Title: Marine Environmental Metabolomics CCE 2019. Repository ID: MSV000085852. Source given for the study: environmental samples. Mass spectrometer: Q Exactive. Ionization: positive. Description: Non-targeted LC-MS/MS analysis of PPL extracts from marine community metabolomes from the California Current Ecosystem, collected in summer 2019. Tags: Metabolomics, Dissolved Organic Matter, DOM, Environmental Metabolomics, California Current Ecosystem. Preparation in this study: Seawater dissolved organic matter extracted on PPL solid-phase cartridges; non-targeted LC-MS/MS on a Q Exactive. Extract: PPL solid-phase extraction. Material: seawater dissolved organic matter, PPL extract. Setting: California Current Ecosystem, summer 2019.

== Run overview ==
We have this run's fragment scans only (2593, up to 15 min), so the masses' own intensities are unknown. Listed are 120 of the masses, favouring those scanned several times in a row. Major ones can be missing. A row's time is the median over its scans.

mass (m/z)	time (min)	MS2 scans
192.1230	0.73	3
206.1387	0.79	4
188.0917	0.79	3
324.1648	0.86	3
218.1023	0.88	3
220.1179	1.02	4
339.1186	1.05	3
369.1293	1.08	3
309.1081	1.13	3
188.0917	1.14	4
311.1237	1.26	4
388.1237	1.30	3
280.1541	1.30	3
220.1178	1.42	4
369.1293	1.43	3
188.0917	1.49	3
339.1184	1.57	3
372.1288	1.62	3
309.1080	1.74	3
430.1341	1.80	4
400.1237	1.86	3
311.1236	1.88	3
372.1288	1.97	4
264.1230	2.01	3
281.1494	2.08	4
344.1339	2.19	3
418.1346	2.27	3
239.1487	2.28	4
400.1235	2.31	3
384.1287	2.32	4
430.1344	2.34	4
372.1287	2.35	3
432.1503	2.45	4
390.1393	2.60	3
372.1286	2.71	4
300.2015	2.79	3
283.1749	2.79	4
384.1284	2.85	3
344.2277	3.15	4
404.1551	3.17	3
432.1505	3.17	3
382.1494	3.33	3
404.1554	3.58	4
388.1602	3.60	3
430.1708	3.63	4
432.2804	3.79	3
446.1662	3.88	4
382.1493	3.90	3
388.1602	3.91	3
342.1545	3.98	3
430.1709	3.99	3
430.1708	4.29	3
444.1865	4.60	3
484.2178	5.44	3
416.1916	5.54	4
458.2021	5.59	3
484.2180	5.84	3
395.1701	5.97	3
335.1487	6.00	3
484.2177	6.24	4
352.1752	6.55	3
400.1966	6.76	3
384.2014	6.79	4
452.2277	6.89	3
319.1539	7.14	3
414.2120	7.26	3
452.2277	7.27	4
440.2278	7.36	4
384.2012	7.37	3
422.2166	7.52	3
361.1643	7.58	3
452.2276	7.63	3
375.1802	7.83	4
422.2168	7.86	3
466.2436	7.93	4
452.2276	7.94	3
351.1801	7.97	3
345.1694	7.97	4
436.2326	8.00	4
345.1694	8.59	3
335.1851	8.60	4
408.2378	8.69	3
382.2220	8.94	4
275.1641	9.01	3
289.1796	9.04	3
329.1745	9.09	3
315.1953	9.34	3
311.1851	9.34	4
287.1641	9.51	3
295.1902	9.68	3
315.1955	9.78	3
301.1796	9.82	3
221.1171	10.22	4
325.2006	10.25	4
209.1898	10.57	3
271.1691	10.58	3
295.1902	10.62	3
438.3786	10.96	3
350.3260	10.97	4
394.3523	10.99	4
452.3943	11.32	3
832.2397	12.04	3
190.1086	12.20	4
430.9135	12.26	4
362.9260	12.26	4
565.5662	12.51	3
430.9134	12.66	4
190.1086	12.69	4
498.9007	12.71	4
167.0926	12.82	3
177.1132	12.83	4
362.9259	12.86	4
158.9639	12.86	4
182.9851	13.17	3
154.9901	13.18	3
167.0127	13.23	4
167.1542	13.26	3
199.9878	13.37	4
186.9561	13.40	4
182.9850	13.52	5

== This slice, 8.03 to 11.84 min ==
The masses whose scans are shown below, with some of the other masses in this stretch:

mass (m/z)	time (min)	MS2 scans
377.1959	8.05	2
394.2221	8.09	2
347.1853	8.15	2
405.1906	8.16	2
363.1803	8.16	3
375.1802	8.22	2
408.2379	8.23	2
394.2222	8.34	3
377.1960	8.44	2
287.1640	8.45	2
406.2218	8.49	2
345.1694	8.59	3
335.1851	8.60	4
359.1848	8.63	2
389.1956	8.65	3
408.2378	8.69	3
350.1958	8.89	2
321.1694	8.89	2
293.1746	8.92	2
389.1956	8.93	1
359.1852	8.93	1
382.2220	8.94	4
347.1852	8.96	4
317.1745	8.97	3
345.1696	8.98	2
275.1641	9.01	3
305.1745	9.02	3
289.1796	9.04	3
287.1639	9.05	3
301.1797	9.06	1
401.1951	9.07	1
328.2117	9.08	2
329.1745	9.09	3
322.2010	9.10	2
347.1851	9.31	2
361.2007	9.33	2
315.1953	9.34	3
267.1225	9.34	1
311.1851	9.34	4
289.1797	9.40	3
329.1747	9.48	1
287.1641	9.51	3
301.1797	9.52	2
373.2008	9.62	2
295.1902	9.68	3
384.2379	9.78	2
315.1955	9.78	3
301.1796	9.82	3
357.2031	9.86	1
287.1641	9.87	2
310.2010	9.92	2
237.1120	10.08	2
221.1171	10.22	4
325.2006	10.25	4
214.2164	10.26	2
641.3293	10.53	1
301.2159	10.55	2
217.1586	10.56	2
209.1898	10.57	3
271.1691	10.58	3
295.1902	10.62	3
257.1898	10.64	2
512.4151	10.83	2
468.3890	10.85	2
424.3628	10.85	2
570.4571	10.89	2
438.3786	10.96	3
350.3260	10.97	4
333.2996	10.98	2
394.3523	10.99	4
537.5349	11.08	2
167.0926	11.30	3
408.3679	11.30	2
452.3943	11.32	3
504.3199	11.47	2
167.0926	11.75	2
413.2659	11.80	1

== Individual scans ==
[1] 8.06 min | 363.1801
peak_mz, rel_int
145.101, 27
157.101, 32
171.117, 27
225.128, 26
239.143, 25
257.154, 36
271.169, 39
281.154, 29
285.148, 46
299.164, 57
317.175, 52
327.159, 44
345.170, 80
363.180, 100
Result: Ion formula C20H27O6+; adduct and structure open. Estimated probability 1.00.
Assigned peaks:
- 145.101 C11H13+
- 157.101 C12H13+
- 171.117 C13H15+
- 225.128 C16H17O+
- 239.143 C17H19O+
- 257.154 C17H21O2+
- 271.169 C18H23O2+
- 281.154 C19H21O2+
- 285.148 C18H21O3+
- 299.164 C19H23O3+
- 317.175 C19H25O4+
- 345.170 C20H25O5+
- 363.180 precursor

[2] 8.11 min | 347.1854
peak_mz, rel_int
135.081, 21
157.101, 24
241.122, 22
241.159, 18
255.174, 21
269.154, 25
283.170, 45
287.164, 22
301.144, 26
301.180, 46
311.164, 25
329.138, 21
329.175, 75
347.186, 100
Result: Ion formula C20H27O5+; adduct and structure open. Estimated probability 1.00.
Assigned peaks:
- 135.081 C9H11O+
- 157.101 C12H13+
- 241.122 C16H17O2+
- 241.159 C17H21O+
- 255.174 C18H23O+
- 269.154 C18H21O2+
- 283.170 C19H23O2+
- 287.164 C18H23O3+
- 301.144 C18H21O4+
- 301.180 C19H25O3+
- 311.164 C20H23O3+
- 329.175 C20H25O4+
- 347.186 precursor

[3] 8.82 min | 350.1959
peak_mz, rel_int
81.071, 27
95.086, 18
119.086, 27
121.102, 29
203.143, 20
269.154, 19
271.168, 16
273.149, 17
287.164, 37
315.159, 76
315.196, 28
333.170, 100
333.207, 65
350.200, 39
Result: Ion C19H28NO5+, likely [M+NH4]+ of C19H24O5; structure open. Estimated probability 0.98.
Assigned peaks:
- 81.071 C6H9+
- 95.086 C7H11+
- 119.086 C9H11+
- 121.102 C9H13+
- 203.143 C14H19O+
- 269.154 C18H21O2+
- 273.149 C17H21O3+
- 287.164 C18H23O3+
- 315.159 C19H23O4+
- 350.200 precursor

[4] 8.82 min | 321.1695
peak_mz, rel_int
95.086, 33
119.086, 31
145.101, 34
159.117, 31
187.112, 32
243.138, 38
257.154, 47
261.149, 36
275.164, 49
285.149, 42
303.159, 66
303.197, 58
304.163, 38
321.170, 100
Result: Ion C18H25O5+, likely [M+H]+ of C18H24O5; structure open. Estimated probability 0.88.
Assigned peaks:
- 95.086 C7H11+
- 119.086 C9H11+
- 145.101 C11H13+
- 159.117 C12H15+
- 187.112 C13H15O+
- 257.154 C17H21O2+
- 261.149 C16H21O3+
- 275.164 C17H23O3+
- 285.149 C18H21O3+
- 303.159 C18H23O4+
- 321.170 precursor

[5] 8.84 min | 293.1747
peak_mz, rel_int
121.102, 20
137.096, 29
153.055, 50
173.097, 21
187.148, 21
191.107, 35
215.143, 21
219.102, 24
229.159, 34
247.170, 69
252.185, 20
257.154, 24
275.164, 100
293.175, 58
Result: Ion formula C17H25O4+; adduct and structure open. Estimated probability 1.00.
Assigned peaks:
- 121.102 C9H13+
- 137.096 C9H13O+
- 153.055 C8H9O3+
- 173.097 C12H13O+
- 187.148 C14H19+
- 191.107 C12H15O2+
- 219.102 C13H15O3+
- 229.159 C16H21O+
- 247.170 C16H23O2+
- 257.154 C17H21O2+
- 293.175 precursor

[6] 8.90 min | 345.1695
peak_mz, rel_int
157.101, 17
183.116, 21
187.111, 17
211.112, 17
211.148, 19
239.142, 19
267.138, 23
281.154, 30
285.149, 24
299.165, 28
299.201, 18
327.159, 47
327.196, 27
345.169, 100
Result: Mass differences fit CH2O2 to 299.165, C2H4O2 to 285.149, CH2O2 + H2O to 281.154, C6H10O5 to 183.116. Fragments with one fitting formula: 157.101 C12H13+. Formula: undetermined. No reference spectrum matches.

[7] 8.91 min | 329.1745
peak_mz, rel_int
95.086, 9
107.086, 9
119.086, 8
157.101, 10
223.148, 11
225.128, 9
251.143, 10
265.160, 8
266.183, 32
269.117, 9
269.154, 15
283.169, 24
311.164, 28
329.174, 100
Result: Ion formula C20H25O4+; adduct and structure open. Estimated probability 0.99.
Assigned peaks:
- 95.086 C7H11+
- 107.086 C8H11+
- 119.086 C9H11+
- 157.101 C12H13+
- 223.148 C17H19+
- 225.128 C16H17O+
- 251.143 C18H19O+
- 265.160 C19H21O+
- 269.117 C17H17O3+
- 269.154 C18H21O2+
- 283.169 C19H23O2+
- 329.174 precursor

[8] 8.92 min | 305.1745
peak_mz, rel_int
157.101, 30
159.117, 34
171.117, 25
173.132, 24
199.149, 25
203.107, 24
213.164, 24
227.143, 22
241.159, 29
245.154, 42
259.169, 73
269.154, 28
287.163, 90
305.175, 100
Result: Ion formula C18H25O4+; adduct and structure open. Estimated probability 1.00.
Assigned peaks:
- 157.101 C12H13+
- 159.117 C12H15+
- 171.117 C13H15+
- 173.132 C13H17+
- 199.149 C15H19+
- 203.107 C13H15O2+
- 213.164 C16H21+
- 227.143 C16H19O+
- 241.159 C17H21O+
- 245.154 C16H21O2+
- 259.169 C17H23O2+
- 269.154 C18H21O2+
- 305.175 precursor

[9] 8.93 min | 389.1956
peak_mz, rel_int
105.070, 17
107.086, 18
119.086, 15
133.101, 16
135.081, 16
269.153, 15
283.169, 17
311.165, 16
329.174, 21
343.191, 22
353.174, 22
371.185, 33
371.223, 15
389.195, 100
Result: Ion formula C22H29O6+; adduct and structure open. Estimated probability 1.00.
Assigned peaks:
- 105.070 C8H9+
- 107.086 C8H11+
- 119.086 C9H11+
- 133.101 C10H13+
- 135.081 C9H11O+
- 283.169 C19H23O2+
- 311.165 C20H23O3+
- 343.191 C21H27O4+
- 389.195 precursor

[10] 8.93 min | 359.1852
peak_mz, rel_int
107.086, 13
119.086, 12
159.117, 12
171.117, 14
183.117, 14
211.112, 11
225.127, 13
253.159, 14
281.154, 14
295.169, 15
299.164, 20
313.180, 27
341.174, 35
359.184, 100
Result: Mass differences fit C2H4O2 to 299.164, CH2O2 + H2O to 295.169. Fragments with one fitting formula: 159.117 C12H15+, 119.086 C9H11+, 107.086 C8H11+. Formula: undetermined. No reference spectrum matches.

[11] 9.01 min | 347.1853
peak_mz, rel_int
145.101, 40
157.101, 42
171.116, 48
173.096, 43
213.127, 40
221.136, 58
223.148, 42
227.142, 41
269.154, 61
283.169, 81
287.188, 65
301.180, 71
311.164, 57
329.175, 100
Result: Ion formula C20H27O5+; adduct and structure open. Estimated probability 1.00.
Assigned peaks:
- 145.101 C11H13+
- 157.101 C12H13+
- 171.116 C13H15+
- 173.096 C12H13O+
- 213.127 C15H17O+
- 223.148 C17H19+
- 269.154 C18H21O2+
- 301.180 C19H25O3+
- 311.164 C20H23O3+

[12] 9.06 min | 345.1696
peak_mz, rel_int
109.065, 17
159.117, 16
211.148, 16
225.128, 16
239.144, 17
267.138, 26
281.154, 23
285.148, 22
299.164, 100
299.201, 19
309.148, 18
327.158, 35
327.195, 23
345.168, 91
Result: Mass differences fit CH2O2 to 299.164, C2H4O2 to 285.148, CH2O2 + H2O to 281.154. Fragments with one fitting formula: 159.117 C12H15+, 109.065 C7H9O+. Formula: undetermined. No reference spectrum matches.

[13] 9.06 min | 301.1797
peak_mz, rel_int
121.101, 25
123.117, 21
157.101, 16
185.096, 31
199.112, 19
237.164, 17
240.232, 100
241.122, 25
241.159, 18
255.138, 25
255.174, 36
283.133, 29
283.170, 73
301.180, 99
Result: Ion formula C19H25O3+; adduct and structure open. Estimated probability 1.00.
Assigned peaks:
- 121.101 C9H13+
- 123.117 C9H15+
- 157.101 C12H13+
- 185.096 C13H13O+
- 199.112 C14H15O+
- 237.164 C18H21+
- 241.122 C16H17O2+
- 241.159 C17H21O+
- 255.138 C17H19O2+
- 283.170 C19H23O2+
- 301.180 precursor

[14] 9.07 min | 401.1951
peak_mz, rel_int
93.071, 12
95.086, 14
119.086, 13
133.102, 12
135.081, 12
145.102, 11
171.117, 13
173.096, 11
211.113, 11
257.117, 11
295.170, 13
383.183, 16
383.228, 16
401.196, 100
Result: Ion formula probably C23H29O6+. Estimated probability 0.54.
Assigned peaks:
- 93.071 C7H9+
- 95.086 C7H11+
- 119.086 C9H11+
- 133.102 C10H13+
- 135.081 C9H11O+
- 145.102 C11H13+
- 171.117 C13H15+
- 173.096 C12H13O+
- 211.113 C15H15O+
- 257.117 C16H17O3+
- 295.170 C20H23O2+
- 401.196 precursor

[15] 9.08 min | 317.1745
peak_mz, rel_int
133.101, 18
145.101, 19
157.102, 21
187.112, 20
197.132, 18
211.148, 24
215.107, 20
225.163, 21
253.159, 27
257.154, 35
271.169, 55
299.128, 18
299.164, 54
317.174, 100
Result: Ion C19H25O4+, likely [M+H]+ of C19H24O4; structure open. Estimated probability 0.75.
Assigned peaks:
- 133.101 C10H13+
- 145.101 C11H13+
- 157.102 C12H13+
- 187.112 C13H15O+
- 211.148 C16H19+
- 215.107 C14H15O2+
- 253.159 C18H21O+
- 257.154 C17H21O2+
- 271.169 C18H23O2+
- 299.164 C19H23O3+
- 317.174 precursor

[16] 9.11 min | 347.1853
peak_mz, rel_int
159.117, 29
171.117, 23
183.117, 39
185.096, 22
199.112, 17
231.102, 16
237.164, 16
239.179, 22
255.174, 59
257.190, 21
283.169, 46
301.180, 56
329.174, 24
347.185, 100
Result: Ion C20H27O5+, likely [M+H]+ of C20H26O5; structure open. Estimated probability 0.88.
Assigned peaks:
- 159.117 C12H15+
- 171.117 C13H15+
- 183.117 C14H15+
- 185.096 C13H13O+
- 199.112 C14H15O+
- 231.102 C14H15O3+
- 237.164 C18H21+
- 239.179 C18H23+
- 255.174 C18H23O+
- 257.190 C18H25O+
- 347.185 precursor

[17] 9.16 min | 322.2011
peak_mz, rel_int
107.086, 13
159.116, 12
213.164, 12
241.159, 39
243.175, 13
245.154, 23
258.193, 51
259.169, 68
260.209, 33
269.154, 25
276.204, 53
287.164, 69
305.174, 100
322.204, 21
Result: Ion C18H28NO4+, likely [M+NH4]+ of C18H24O4; structure open. Estimated probability 0.98.
Possible structures for C18H24O4 [M+NH4]+ (probability):
- C=C1CCC(C2CC(=O)OC2=O)C(=O)CCC2C1CC2(C)C (12%)
- CC(C)=C1C(=O)OC2CCC3C(=C(C)C)C(=O)OC3CCC12 (4%)
- none of these (84%)
Assigned peaks:
- 107.086 C8H11+
- 159.116 C12H15+
- 213.164 C16H21+
- 241.159 C17H21O+
- 243.175 C17H23O+
- 245.154 C16H21O2+
- 259.169 C17H23O2+
- 269.154 C18H21O2+
- 287.164 C18H23O3+
- 322.204 precursor

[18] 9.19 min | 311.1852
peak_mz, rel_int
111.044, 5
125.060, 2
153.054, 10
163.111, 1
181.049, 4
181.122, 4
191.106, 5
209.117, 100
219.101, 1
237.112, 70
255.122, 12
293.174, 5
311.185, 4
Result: Ion formula C17H27O5+; adduct and structure open. This scan alone may not settle the call.

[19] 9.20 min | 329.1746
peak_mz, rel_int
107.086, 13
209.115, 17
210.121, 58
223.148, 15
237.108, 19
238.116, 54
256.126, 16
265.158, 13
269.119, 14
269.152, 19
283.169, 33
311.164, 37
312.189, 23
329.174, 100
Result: Ion C20H25O4+, likely [M+H]+ of C20H24O4; structure open. Estimated probability 0.79.
Possible structures for C20H24O4 [M+H]+ (probability):
- Bharangin, CC(C)C1=CC2=CC=C3C(C)(C)CC(=O)OC3(C)CC2=C(O)C1=O (29%)
- sagequinone methide A, CC(C)C1=CC2=CC3OC(=O)C4(CCCC(C)(C)C34)C2=C(O)C1=O (7%)
- CC(C)C1=CC2=CC=C3C(C)(CC(=O)OC3(C)C)CC2=C(O)C1=O (4%)
- none of these (60%)
Assigned peaks:
- 107.086 C8H11+
- 223.148 C17H19+
- 256.126 C20H16+•
- 269.119 C17H17O3+
- 283.169 C19H23O2+
- 311.164 C20H23O3+
- 329.174 precursor

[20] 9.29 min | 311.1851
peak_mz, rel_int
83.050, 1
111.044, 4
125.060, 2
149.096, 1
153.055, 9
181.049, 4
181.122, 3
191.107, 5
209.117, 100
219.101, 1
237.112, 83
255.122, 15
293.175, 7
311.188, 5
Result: Ion C17H27O5+, likely [M+H]+ of C17H26O5; structure open. Estimated probability 0.83.
Assigned peaks:
- 111.044 C6H7O2+
- 153.055 C8H9O3+
- 181.049 C9H9O4+
- 191.107 C12H15O2+
- 209.117 C12H17O3+
- 237.112 C13H17O4+
- 255.122 C13H19O5+
- 293.175 C17H25O4+
- 311.188 precursor

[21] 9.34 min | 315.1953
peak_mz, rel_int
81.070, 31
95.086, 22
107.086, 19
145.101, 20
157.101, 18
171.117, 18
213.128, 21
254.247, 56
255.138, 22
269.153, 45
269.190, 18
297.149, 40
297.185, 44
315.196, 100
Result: Ion formula C20H27O3+; adduct and structure open. Estimated probability 0.99.
Assigned peaks:
- 81.070 C6H9+
- 95.086 C7H11+
- 107.086 C8H11+
- 145.101 C11H13+
- 157.101 C12H13+
- 171.117 C13H15+
- 213.128 C15H17O+
- 269.153 C18H21O2+
- 297.185 C20H25O2+
- 315.196 precursor

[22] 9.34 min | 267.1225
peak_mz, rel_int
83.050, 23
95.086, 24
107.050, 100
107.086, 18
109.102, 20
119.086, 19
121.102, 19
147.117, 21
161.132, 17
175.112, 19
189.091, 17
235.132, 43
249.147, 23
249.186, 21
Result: Ion C14H19O5+, likely [M+H]+ of C14H18O5; structure open. Estimated probability 0.86.
Assigned peaks:
- 83.050 C5H7O+
- 95.086 C7H11+
- 107.050 C7H7O+
- 107.086 C8H11+
- 109.102 C8H13+
- 119.086 C9H11+
- 121.102 C9H13+
- 147.117 C11H15+
- 161.132 C12H17+
- 175.112 C12H15O+
- 189.091 C12H13O2+

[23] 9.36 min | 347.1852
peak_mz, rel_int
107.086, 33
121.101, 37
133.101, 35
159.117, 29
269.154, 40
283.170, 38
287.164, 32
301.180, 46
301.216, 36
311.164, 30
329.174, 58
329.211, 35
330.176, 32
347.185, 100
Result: Ion formula C20H27O5+; adduct and structure open. Estimated probability 1.00.
Assigned peaks:
- 107.086 C8H11+
- 121.101 C9H13+
- 133.101 C10H13+
- 159.117 C12H15+
- 269.154 C18H21O2+
- 283.170 C19H23O2+
- 287.164 C18H23O3+
- 301.180 C19H25O3+
- 347.185 precursor

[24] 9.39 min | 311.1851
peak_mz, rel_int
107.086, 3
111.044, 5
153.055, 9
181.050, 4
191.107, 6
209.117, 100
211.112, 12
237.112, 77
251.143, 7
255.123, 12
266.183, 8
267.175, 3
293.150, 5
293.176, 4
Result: Ion C17H27O5+, likely [M+H]+ of C17H26O5; structure open. Estimated probability 0.81.
Assigned peaks:
- 111.044 C6H7O2+
- 153.055 C8H9O3+
- 191.107 C12H15O2+
- 209.117 C12H17O3+
- 211.112 C15H15O+
- 237.112 C13H17O4+
- 255.123 C13H19O5+
- 293.176 C17H25O4+

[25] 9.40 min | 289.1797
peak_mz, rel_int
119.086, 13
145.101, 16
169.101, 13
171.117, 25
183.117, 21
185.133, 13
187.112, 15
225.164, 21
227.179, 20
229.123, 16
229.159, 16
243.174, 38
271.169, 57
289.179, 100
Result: Mass differences fit CH2O2 to 243.174, C2H4O2 to 229.159, CH2O2 + H2O to 225.164. Fragments with one fitting formula: 169.101 C13H13+, 145.101 C11H13+, 119.086 C9H11+. Formula: undetermined. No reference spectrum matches.

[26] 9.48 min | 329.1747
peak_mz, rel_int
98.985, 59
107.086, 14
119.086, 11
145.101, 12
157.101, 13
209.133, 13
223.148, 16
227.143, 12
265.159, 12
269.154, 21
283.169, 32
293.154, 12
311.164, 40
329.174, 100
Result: Ion formula C20H25O4+; adduct and structure open. Estimated probability 1.00.
Assigned peaks:
- 107.086 C8H11+
- 119.086 C9H11+
- 145.101 C11H13+
- 157.101 C12H13+
- 209.133 C16H17+
- 223.148 C17H19+
- 265.159 C19H21O+
- 269.154 C18H21O2+
- 283.169 C19H23O2+
- 293.154 C20H21O2+
- 311.164 C20H23O3+
- 329.174 precursor

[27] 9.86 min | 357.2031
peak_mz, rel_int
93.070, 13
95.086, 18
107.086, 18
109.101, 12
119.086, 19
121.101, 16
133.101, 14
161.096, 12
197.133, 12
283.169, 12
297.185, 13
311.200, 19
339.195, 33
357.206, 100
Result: Ion formula probably C20H30NaO4+. Another ion of the same compound would help confirm this. Estimated probability 0.83.
Assigned peaks:
- 93.070 C7H9+
- 95.086 C7H11+
- 107.086 C8H11+
- 109.101 C8H13+
- 119.086 C9H11+
- 121.101 C9H13+
- 133.101 C10H13+
- 161.096 C11H13O+
- 197.133 C15H17+
- 283.169 C19H23O2+
- 339.195 C20H28NaO3+
- 357.206 precursor

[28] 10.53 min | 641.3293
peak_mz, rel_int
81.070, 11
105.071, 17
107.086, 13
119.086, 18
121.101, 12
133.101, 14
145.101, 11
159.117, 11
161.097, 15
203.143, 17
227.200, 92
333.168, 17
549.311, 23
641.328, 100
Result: Fragments with one fitting formula: 159.117 C12H15+, 145.101 C11H13+, 121.101 C9H13+, 119.086 C9H11+, 107.086 C8H11+, 105.071 C8H9+, 81.070 C6H9+. Formula: undetermined. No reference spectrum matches.

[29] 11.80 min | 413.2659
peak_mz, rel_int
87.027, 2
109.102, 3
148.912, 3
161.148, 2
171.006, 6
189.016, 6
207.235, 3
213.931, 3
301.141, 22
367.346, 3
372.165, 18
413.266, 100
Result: Ion formula C24H38NaO4+; adduct and structure open.

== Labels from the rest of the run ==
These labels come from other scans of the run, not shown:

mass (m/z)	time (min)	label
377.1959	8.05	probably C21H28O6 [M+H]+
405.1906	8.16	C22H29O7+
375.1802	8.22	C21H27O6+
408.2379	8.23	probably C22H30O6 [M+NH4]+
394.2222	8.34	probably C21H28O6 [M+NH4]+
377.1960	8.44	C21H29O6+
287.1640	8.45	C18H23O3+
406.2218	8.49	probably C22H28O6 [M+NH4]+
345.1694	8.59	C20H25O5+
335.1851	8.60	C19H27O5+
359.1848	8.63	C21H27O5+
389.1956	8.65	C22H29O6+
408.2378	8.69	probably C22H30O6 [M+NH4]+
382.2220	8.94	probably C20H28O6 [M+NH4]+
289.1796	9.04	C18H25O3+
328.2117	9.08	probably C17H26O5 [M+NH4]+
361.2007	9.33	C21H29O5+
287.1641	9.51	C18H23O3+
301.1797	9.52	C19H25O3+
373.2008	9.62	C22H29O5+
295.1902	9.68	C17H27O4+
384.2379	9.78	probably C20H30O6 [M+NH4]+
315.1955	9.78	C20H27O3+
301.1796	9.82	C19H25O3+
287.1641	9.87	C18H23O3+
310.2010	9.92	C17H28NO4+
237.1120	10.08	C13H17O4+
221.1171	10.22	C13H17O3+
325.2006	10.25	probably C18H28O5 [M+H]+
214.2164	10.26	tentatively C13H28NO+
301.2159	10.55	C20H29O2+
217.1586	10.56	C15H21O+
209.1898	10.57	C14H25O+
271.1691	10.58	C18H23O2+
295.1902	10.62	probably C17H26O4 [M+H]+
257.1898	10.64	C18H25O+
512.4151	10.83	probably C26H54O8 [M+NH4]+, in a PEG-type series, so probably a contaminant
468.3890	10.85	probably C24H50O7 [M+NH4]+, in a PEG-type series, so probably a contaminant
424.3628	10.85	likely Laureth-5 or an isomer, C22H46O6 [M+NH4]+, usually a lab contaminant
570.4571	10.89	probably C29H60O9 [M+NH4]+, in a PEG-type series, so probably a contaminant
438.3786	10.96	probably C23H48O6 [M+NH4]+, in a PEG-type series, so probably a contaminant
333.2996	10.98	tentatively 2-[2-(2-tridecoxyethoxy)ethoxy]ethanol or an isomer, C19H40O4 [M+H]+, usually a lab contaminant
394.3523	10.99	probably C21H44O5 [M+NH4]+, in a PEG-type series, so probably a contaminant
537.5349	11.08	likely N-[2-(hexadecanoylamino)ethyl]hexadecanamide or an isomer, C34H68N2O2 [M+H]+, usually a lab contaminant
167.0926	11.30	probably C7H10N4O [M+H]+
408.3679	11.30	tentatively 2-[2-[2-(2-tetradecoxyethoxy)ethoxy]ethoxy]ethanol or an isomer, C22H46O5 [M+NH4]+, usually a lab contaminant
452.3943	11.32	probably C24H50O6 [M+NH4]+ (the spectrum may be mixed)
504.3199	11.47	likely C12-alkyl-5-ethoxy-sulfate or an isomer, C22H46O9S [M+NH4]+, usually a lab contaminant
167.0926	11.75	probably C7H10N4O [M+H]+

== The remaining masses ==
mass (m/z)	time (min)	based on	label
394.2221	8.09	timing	probably [M+NH4]+ of the molecule that gives 377.1959 (C21H28O6)
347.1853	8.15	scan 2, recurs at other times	C20H27O5+ (perhaps background, or a peak's tail)
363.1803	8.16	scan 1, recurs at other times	C20H27O6+ (perhaps background, or a peak's tail)
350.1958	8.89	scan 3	probably C19H24O5 [M+NH4]+
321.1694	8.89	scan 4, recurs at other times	probably C18H24O5 [M+H]+ (perhaps background, or a peak's tail)
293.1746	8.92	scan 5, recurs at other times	C17H25O4+ (perhaps background, or a peak's tail)
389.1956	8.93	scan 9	C22H29O6+
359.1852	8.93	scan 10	unknown
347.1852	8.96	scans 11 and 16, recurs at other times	probably C20H26O5 [M+H]+ (perhaps background, or a peak's tail)
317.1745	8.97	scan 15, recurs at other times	probably C19H24O4 [M+H]+ (perhaps background, or a peak's tail)
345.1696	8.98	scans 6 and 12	unknown
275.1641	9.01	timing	probably [M+H-2H2O]+ of the molecule that gives 328.2117 (C17H26O5)
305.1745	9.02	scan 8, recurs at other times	C18H25O4+ (perhaps background, or a peak's tail)
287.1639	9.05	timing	probably [M+H-H2O]+ of the molecule that gives 322.2010 (C18H24O4)
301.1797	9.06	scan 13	C19H25O3+
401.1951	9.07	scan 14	tentatively C23H29O6+
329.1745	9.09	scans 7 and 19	probably C20H24O4 [M+H]+
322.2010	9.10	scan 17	probably C18H24O4 [M+NH4]+
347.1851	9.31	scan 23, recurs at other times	C20H27O5+ (perhaps background, or a peak's tail)
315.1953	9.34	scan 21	C20H27O3+
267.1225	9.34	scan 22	probably C14H18O5 [M+H]+
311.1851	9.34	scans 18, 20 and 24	probably C17H26O5 [M+H]+
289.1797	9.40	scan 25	unknown
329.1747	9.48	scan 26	C20H25O4+
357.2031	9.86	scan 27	tentatively C20H30NaO4+
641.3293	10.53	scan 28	unknown
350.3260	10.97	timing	probably [M+NH4]+ of the molecule that gives 333.2996 (tentatively 2-[2-(2-tridecoxyethoxy)ethoxy]ethanol or an isomer), usually a lab contaminant
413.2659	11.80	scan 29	probably C24H38NaO4+

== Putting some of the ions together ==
- At 8.05 min, 2 masses probably come from one molecule, C21H28O6: 377.1959 [M+H]+ and 394.2221 [M+NH4]+.
- At 9.08 min, 2 masses probably come from one molecule, C17H26O5: 328.2117 [M+NH4]+ and 275.1641 [M+H-2H2O]+.
- At 9.10 min, 2 masses probably come from one molecule, C18H24O4: 322.2010 [M+NH4]+ and 287.1639 [M+H-H2O]+.
- At 10.98 min, 2 masses probably come from one molecule, tentatively 2-[2-(2-tridecoxyethoxy)ethoxy]ethanol or an isomer (C19H40O4), usually a lab contaminant: 333.2996 [M+H]+ and 350.3260 [M+NH4]+.